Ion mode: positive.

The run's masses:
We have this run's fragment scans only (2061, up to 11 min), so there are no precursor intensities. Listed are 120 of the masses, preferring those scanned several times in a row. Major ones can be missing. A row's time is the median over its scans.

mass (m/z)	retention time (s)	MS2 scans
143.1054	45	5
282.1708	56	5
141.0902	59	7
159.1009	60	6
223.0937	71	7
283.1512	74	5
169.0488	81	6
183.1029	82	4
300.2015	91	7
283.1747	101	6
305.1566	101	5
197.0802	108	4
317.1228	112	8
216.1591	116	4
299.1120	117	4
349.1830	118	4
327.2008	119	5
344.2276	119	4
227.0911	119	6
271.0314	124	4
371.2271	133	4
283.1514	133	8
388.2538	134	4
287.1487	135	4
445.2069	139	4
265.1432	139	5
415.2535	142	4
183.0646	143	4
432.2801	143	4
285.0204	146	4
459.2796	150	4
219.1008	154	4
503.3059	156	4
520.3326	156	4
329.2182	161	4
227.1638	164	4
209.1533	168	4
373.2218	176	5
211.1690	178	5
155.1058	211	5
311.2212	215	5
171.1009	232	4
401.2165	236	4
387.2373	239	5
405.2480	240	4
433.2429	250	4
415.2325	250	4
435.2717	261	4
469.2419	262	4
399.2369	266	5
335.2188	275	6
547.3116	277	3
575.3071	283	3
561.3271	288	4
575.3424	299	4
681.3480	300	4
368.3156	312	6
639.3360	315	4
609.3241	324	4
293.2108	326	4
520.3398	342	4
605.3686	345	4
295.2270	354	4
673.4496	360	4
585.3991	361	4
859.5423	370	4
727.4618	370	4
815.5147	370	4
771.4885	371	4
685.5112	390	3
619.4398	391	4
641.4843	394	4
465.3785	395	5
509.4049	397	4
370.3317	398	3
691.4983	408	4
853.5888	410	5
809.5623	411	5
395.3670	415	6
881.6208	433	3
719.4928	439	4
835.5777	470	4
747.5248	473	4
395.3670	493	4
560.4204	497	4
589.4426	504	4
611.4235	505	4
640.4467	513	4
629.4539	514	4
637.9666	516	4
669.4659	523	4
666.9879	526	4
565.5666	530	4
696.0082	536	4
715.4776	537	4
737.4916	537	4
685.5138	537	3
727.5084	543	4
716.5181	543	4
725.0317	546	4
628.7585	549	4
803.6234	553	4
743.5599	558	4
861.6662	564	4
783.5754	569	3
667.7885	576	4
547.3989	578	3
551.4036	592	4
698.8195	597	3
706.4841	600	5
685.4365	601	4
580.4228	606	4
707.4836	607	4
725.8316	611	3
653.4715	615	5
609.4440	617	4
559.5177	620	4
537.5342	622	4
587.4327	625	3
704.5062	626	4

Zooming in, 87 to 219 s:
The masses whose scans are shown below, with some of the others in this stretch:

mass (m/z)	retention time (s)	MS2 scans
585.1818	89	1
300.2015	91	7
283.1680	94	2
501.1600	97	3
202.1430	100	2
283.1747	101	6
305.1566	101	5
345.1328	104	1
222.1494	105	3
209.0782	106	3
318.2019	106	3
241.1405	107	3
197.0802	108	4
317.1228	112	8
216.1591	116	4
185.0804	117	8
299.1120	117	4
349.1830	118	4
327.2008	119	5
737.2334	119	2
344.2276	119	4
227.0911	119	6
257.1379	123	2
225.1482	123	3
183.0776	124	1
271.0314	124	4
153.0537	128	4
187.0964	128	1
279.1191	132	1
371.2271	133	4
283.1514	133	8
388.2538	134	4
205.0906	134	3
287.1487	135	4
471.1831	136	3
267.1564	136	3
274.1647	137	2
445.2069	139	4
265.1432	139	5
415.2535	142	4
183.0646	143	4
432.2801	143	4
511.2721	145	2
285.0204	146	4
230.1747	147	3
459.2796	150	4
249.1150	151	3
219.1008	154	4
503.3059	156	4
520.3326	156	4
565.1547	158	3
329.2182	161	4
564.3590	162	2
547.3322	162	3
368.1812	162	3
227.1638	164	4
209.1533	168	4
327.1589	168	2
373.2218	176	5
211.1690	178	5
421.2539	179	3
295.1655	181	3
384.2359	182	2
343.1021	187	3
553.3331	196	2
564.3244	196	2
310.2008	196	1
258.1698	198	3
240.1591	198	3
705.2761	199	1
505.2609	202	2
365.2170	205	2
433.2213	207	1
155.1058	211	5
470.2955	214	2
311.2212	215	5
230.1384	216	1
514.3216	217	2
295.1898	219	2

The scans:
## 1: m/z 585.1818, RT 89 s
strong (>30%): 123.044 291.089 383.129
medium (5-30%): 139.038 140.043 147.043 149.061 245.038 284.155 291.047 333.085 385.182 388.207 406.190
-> Fragments with one fitting formula: 139.038 C7H7O3+.

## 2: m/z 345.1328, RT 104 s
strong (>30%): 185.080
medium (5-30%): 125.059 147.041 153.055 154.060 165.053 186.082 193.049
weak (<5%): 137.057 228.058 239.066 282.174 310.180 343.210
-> Ion formula probably C19H21O6+. Another ion of the same compound would help confirm this. Confidence 0.63.
Peak formulas, by exact mass:
- 125.059 C7H9O2+
- 153.055 C8H9O3+
- 185.080 C9H13O4+
- 193.049 C10H9O4+

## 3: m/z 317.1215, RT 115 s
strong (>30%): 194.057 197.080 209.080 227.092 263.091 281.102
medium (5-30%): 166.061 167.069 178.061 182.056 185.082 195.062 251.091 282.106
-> C14H21O8+; most likely C14H20O8 as [M+H]+. No structure assigned. Confidence 0.98.
Peak formulas, by exact mass:
- 166.061 C9H10O3+•
- 167.069 C9H11O3+
- 178.061 C10H10O3+•
- 182.056 C9H10O4+•
- 194.057 C10H10O4+•
- 197.080 C10H13O4+
- 209.080 C11H13O4+
- 251.091 C13H15O5+
- 263.091 C14H15O5+ (3 H2O lost)

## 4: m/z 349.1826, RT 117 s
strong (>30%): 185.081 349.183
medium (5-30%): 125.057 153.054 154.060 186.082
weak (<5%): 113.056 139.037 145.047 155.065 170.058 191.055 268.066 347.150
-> Ion formula probably C14H30NaO8+. Another ion of the same compound would help confirm this.

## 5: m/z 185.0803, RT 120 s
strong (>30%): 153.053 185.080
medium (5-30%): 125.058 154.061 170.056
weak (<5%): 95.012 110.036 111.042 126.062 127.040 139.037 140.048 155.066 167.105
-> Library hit: 3,4,5-Trimethoxyphenol; C9H12O4; [M+H]+; COc1cc(O)cc(OC)c1OC. No standard was run, so an isomer is possible. Belongs to Benzenoids > Phenols.
Peak formulas, by exact mass:
- 153.053 C8H9O3+ (CH4O lost)
- 154.061 C8H10O3+•
- 170.056 C8H10O4+•
- 185.080 C9H13O4+ precursor

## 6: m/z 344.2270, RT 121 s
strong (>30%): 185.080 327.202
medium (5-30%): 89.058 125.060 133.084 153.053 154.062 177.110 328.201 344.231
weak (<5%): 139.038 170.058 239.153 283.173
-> [M+NH4]+ of C14H30O8; best candidate, uncertain: heptaethylene glycol, OCCOCCOCCOCCOCCOCCOCCO. A better scan would help confirm this. Confidence 0.54.
Chance of each structure for C14H30O8 [M+NH4]+:
- 0.54 heptaethylene glycol, OCCOCCOCCOCCOCCOCCOCCO
- 0.46 something else
Peak formulas, by exact mass:
- 125.060 C7H9O2+
- 133.084 C6H13O3+
- 153.053 C8H9O3+
- 154.062 C8H10O3+•
- 185.080 C9H13O4+

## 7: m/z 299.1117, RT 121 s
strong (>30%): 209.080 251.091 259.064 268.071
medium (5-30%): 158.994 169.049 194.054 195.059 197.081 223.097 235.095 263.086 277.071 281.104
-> Comes out with scan 3, and together they fit one molecule, C14H20O8, as [M+H]+ there and [M+H-H2O]+ here. So this ion is probably C14H19O7+.

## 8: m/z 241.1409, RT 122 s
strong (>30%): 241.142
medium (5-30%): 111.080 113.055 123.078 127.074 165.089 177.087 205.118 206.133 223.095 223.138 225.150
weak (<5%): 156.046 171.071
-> Neutral losses: 2 H2O to 205.118.

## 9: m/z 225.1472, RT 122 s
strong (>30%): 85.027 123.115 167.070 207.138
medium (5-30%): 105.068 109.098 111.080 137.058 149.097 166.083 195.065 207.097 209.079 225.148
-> The ion is C13H21O3+. A better scan would help confirm this. Much of the strong signal is not assigned to this ion.

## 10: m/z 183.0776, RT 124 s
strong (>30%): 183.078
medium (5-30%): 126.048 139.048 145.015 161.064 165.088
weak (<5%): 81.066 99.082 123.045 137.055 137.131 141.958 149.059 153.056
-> Ion formula probably C6H16O4P+. A better scan would help confirm this.

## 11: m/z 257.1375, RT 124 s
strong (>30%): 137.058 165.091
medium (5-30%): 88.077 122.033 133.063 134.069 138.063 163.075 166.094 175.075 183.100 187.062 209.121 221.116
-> The ion is C13H21O5+. A better scan would help confirm this. Confidence 0.90.
Peak formulas, by exact mass:
- 137.058 C8H9O2+
- 163.075 C10H11O2+
- 165.091 C10H13O2+ (C3H8O3 lost)
- 175.075 C11H11O2+
- 221.116 C13H17O3+ (2 H2O lost)

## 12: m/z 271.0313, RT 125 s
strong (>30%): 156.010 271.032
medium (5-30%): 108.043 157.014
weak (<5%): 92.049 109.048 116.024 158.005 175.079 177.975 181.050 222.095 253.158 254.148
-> sulfamethizole, C9H10N4O2S2, [M+H]+, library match (level 2). SMILES Cc1nnc(NS(=O)(=O)c2ccc(N)cc2)s1. Class: Benzenoids / Benzene and substituted derivatives.
Peak formulas, by exact mass:
- 92.049 C6H6N+ (*c1ccc(N)cc1)
- 108.043 C4H4N4+•
- 156.010 C6H6NO2S+ (*S(=O)(=O)c1ccc(N)cc1)
- 271.032 C9H11N4O2S2+ precursor

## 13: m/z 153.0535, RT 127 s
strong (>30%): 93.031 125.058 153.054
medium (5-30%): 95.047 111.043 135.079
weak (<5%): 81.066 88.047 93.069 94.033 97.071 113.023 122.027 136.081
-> Neutral losses: CO to 125.058, C2H2O to 111.043, C2H4O2 to 93.031. Fragments with one fitting formula: 113.023 C5H5O3+.

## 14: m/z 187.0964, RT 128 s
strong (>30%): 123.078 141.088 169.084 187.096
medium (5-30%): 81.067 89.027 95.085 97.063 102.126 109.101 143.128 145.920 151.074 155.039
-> The ion is C9H15O4+. A better scan would help confirm this.

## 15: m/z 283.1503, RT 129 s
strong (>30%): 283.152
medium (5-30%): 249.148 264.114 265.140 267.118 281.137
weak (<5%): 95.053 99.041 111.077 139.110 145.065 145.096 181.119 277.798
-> Ion formula probably C13H24NaO5+. A better scan would help confirm this.

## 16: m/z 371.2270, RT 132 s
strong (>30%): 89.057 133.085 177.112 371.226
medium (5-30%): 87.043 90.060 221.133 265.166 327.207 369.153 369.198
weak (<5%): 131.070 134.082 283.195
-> The ion is C16H35O9+. A better scan would help confirm this.

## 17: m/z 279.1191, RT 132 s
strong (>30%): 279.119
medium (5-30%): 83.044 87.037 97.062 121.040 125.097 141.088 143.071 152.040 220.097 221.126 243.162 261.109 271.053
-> Ion formula probably C13H20NaO5+. Another ion of the same compound would help confirm this.

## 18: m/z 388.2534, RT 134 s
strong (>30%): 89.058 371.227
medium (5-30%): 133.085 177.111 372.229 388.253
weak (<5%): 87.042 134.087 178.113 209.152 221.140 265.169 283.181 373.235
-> [M+NH4]+ of C16H34O9, probably Octaethylene glycol, OCCOCCOCCOCCOCCOCCOCCOCCO. A better scan would help confirm this. Confidence 0.78.
Chance of each structure for C16H34O9 [M+NH4]+:
- 0.78 Octaethylene glycol, OCCOCCOCCOCCOCCOCCOCCOCCO
- 0.22 something else
Peak formulas, by exact mass:
- 133.085 C6H13O3+ (*CCOCCOCCO)
- 177.111 C8H17O4+ (*CCOCCOCCOCCO)
- 371.227 C16H35O9+ (NH3 lost)

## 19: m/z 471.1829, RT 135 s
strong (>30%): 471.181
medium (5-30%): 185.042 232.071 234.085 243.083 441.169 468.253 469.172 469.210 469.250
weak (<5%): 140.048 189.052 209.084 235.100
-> The ion is C20H32NaO11+. Another ion of the same compound would help confirm this.

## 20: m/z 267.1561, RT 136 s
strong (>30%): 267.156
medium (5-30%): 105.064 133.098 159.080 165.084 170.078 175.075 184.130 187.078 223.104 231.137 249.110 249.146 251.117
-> Ion formula probably C13H24NaO4+. A better scan would help confirm this.

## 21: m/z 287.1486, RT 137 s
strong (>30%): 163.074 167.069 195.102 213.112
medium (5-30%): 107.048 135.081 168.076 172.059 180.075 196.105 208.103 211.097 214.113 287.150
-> Ion formula probably C14H23O6+. A better scan would help confirm this. Confidence 0.88.
Peak formulas, by exact mass:
- 107.048 C7H7O+
- 167.069 C9H11O3+
- 213.112 C11H17O4+ (C3H6O2 lost)
- 287.150 C14H23O6+ precursor

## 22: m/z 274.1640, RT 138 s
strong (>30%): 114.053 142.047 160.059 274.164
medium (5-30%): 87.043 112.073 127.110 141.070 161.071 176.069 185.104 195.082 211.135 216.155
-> Fragments with one fitting formula: 141.070 C11H9+, 87.043 C4H7O2+.

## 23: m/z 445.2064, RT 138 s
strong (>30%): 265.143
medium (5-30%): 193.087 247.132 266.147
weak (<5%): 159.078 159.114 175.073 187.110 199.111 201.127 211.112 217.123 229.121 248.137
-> C21H32O10, [M+H]+, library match (level 2). SMILES C(=O)(O)C=C(C)C=CC1(O)C2(C)COC1(C)CC(OC1OC(CO)C(O)C(O)C1O)C2 A positional isomer or stereoisomer could give the same spectrum. Compound class: Lipids and lipid-like molecules > Prenol lipids.
Peak formulas, by exact mass:
- 187.110 C13H15O+
- 199.111 C14H15O+
- 229.121 C15H17O2+
- 247.132 C15H19O3+

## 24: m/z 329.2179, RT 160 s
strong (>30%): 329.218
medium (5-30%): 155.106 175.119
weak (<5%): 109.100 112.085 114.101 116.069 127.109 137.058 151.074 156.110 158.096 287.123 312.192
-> C15H29N4O4+; most likely C15H28N4O4 as [M+H]+. No structure assigned. Confidence 0.93. Class: Carboxylic acids and derivatives.
Peak formulas, by exact mass:
- 109.100 C8H13+
- 114.101 C5H12N3+
- 137.058 C6H7N3O+•
- 151.074 C9H11O2+
- 155.106 C9H15O2+
- 158.096 C11H12N+
- 329.218 C15H29N4O4+ precursor

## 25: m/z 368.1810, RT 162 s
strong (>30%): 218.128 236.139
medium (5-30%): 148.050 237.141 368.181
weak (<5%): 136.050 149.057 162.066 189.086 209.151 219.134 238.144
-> C17H26N3O6+; most likely C17H25N3O6 as [M+H]+. No structure assigned. Confidence 0.97. Class: Pyrimidine nucleosides.
Chance of each structure for C17H25N3O6 [M+H]+:
- 0.15 CCCCCC(O)c1cnc2ccn(C3OC(CO)C(O)C3O)c(=O)n12 (in silico)
- 0.85 something else
Peak formulas, by exact mass:
- 148.050 C7H6N3O+
- 218.128 C12H16N3O+
- 236.139 C12H18N3O2+
- 368.181 C17H26N3O6+ precursor

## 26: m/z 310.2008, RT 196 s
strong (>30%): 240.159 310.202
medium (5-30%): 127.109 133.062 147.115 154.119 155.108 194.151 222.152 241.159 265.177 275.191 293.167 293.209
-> Tentative formulas, best first: C17H28NO4+, score 0.54. Top candidate: [M+H]+ of C17H27NO4. Assuming C17H28NO4+: assigned ions: 240.159 C13H22NO3+, 147.115 C11H15+. Neutral losses: CH3NO to 265.177.

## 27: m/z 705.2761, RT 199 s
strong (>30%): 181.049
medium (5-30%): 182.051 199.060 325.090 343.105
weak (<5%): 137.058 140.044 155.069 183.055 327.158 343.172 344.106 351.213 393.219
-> The ion is C35H45O15+. Confidence 1.00. Class: Lignan glycosides.
Peak formulas, by exact mass:
- 181.049 C9H9O4+
- 325.090 C15H17O8+

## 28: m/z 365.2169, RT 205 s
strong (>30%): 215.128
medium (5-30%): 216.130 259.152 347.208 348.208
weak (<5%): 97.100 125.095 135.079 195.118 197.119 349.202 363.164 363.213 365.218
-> The ion is C17H33O8+. Another ion of the same compound would help confirm this. Confidence 0.93.
Peak formulas, by exact mass:
- 125.095 C8H13O+
- 215.128 C11H19O4+
- 259.152 C13H23O5+
- 365.218 C17H33O8+ precursor

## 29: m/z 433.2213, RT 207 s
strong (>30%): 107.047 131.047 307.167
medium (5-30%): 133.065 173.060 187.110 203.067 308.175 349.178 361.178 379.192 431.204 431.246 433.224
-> C24H33O7+; most likely C24H32O7 as [M+H]+. No structure assigned. Confidence 0.95.
Peak formulas, by exact mass:
- 173.060 C11H9O2+
- 187.110 C13H15O+
- 307.167 C21H23O2+
- 308.175 C21H24O2+•
- 349.178 C23H25O3+
- 361.178 C24H25O3+
- 433.224 C24H33O7+ precursor

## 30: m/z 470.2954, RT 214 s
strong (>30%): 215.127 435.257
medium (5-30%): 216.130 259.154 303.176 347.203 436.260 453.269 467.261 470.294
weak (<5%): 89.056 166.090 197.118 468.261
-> C21H44NO10+; most likely C21H40O10 as [M+NH4]+. No structure assigned. Confidence 0.95.
Chance of each structure for C21H40O10 [M+NH4]+:
- 0.17 O=C(O)CCCCCCCC(=O)OCCOCCOCCOCCOCCOCCO (in silico)
- 0.83 something else
Peak formulas, by exact mass:
- 215.127 C11H19O4+
- 435.257 C21H39O9+ (H2O + NH3 lost)
- 470.294 C21H44NO10+ precursor

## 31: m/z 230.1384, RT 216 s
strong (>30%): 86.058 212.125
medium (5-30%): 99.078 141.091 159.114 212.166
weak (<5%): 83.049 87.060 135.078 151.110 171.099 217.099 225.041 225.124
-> The ion is C11H20NO4+.

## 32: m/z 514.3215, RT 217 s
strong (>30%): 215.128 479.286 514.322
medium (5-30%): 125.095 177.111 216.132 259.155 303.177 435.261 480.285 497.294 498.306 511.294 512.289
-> C23H48NO11+; most likely C23H44O11 as [M+NH4]+. No structure assigned. Confidence 0.91.
Chance of each structure for C23H44O11 [M+NH4]+:
- 0.20 O=C(O)CCCCCCCC(=O)OCCOCCOCCOCCOCCOCCOCCO (in silico)
- 0.80 something else
Peak formulas, by exact mass:
- 125.095 C8H13O+
- 177.111 C8H17O4+
- 215.128 C11H19O4+
- 259.155 C16H21NO2+•
- 497.294 C23H45O11+ (NH3 lost)
- 514.322 C23H48NO11+ precursor

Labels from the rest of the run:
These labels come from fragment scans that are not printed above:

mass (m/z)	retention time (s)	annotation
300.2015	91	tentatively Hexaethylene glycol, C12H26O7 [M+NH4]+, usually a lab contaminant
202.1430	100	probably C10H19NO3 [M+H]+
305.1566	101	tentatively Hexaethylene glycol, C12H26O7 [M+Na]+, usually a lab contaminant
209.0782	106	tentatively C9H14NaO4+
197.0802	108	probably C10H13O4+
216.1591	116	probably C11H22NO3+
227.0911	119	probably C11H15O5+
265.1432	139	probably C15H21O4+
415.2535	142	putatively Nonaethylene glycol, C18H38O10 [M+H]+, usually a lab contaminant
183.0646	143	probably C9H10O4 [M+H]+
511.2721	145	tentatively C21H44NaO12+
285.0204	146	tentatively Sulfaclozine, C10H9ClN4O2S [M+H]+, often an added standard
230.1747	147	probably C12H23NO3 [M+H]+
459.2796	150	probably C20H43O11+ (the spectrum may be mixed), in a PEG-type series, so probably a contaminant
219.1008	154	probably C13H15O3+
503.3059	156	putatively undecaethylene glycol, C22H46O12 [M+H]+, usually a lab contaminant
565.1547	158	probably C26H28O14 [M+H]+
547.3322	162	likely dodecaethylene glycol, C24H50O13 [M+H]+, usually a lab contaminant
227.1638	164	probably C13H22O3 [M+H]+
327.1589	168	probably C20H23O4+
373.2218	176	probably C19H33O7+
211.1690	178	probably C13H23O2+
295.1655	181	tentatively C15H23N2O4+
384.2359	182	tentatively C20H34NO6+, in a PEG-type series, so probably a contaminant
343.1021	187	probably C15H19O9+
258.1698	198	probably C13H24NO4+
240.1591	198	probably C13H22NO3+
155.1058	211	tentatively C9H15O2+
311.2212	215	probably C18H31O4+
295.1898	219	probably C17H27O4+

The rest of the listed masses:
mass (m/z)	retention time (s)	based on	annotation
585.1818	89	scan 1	unknown
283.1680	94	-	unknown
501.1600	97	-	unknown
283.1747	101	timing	probably [M+H]+ of the molecule that gives 305.1566 (tentatively Hexaethylene glycol), usually a lab contaminant
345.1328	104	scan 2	tentatively C19H21O6+
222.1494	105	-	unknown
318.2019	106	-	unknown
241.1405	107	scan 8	unknown
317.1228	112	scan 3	probably C14H20O8 [M+H]+
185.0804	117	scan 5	putatively 3,4,5-Trimethoxyphenol, C9H12O4 [M+H]+
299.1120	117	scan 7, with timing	probably [M+H-H2O]+ of the molecule that gives 317.1228 (C14H20O8)
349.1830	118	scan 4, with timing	probably [M+Na]+ of the molecule that gives 344.2276 (tentatively heptaethylene glycol), usually a lab contaminant
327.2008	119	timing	probably [M+H]+ of the molecule that gives 344.2276 (tentatively heptaethylene glycol), usually a lab contaminant
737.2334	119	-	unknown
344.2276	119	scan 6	tentatively heptaethylene glycol, C14H30O8 [M+NH4]+, usually a lab contaminant
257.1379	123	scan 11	probably C13H21O5+
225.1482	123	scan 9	probably C13H21O3+ (the spectrum may be mixed)
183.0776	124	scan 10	tentatively C6H16O4P+
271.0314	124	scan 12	putatively sulfamethizole, C9H10N4O2S2 [M+H]+, often an added standard
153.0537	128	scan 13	unknown
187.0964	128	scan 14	probably C9H15O4+
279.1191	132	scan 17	tentatively C13H20NaO5+
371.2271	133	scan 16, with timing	probably [M+H]+ of the molecule that gives 388.2538 (likely Octaethylene glycol), usually a lab contaminant
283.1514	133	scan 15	tentatively C13H24NaO5+
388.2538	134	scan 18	likely Octaethylene glycol, C16H34O9 [M+NH4]+, usually a lab contaminant
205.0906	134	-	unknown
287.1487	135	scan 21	tentatively C14H23O6+
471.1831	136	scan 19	probably C20H32NaO11+
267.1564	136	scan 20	tentatively C13H24NaO4+
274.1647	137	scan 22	unknown
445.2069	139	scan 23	putatively CC(C=CC1(O)C2(C)COC1(C)CC(OC1OC(CO)C(O)C(O)C1O)C2)=CC(=O)O or an isomer, C21H32O10 [M+H]+
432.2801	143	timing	probably [M+NH4]+ of the molecule that gives 415.2535 (putatively Nonaethylene glycol), usually a lab contaminant
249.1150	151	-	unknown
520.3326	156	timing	probably [M+NH4]+ of the molecule that gives 503.3059 (putatively undecaethylene glycol), usually a lab contaminant
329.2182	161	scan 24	probably C15H28N4O4 [M+H]+
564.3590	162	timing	probably [M+NH4]+ of the molecule that gives 547.3322 (likely dodecaethylene glycol), usually a lab contaminant
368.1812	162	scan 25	probably C17H25N3O6 [M+H]+
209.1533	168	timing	probably [M+H-H2O]+ of the molecule that gives 227.1638 (C13H22O3)
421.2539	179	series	likely a PEG-type polymer or detergent, in a series 44.026 Da apart in neutral mass
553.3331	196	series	likely a PEG-type polymer or detergent, in a series 44.026 Da apart in neutral mass
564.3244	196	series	likely a PEG-type polymer or detergent, in a series 44.026 Da apart in neutral mass
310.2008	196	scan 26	unknown
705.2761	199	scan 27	C35H45O15+
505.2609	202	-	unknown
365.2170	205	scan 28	probably C17H33O8+, in a PEG-type series, so probably a contaminant
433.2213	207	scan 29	probably C24H32O7 [M+H]+
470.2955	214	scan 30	probably C21H40O10 [M+NH4]+, in a PEG-type series, so probably a contaminant
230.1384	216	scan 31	probably C11H20NO4+
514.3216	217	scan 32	probably C23H44O11 [M+NH4]+, in a PEG-type series, so probably a contaminant

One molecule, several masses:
- At 101 s, 2 masses probably come from one molecule, tentatively Hexaethylene glycol (C12H26O7), usually a lab contaminant: 305.1566 [M+Na]+ and 283.1747 [M+H]+.
- At 112 s, 2 masses probably come from one molecule, C14H20O8: 317.1228 [M+H]+ and 299.1120 [M+H-H2O]+.
- At 119 s, 3 masses probably come from one molecule, tentatively heptaethylene glycol (C14H30O8), usually a lab contaminant: 344.2276 [M+NH4]+, 327.2008 [M+H]+ and 349.1830 [M+Na]+.
- At 134 s, 2 masses probably come from one molecule, likely Octaethylene glycol (C16H34O9), usually a lab contaminant: 388.2538 [M+NH4]+ and 371.2271 [M+H]+.
- At 142 s, 2 masses probably come from one molecule, putatively Nonaethylene glycol (C18H38O10), usually a lab contaminant: 415.2535 [M+H]+ and 432.2801 [M+NH4]+.
- At 156 s, 2 masses probably come from one molecule, putatively undecaethylene glycol (C22H46O12), usually a lab contaminant: 503.3059 [M+H]+ and 520.3326 [M+NH4]+.
- At 162 s, 2 masses probably come from one molecule, likely dodecaethylene glycol (C24H50O13), usually a lab contaminant: 547.3322 [M+H]+ and 564.3590 [M+NH4]+.
- At 164 s, 2 masses probably come from one molecule, C13H22O3: 227.1638 [M+H]+ and 209.1533 [M+H-H2O]+.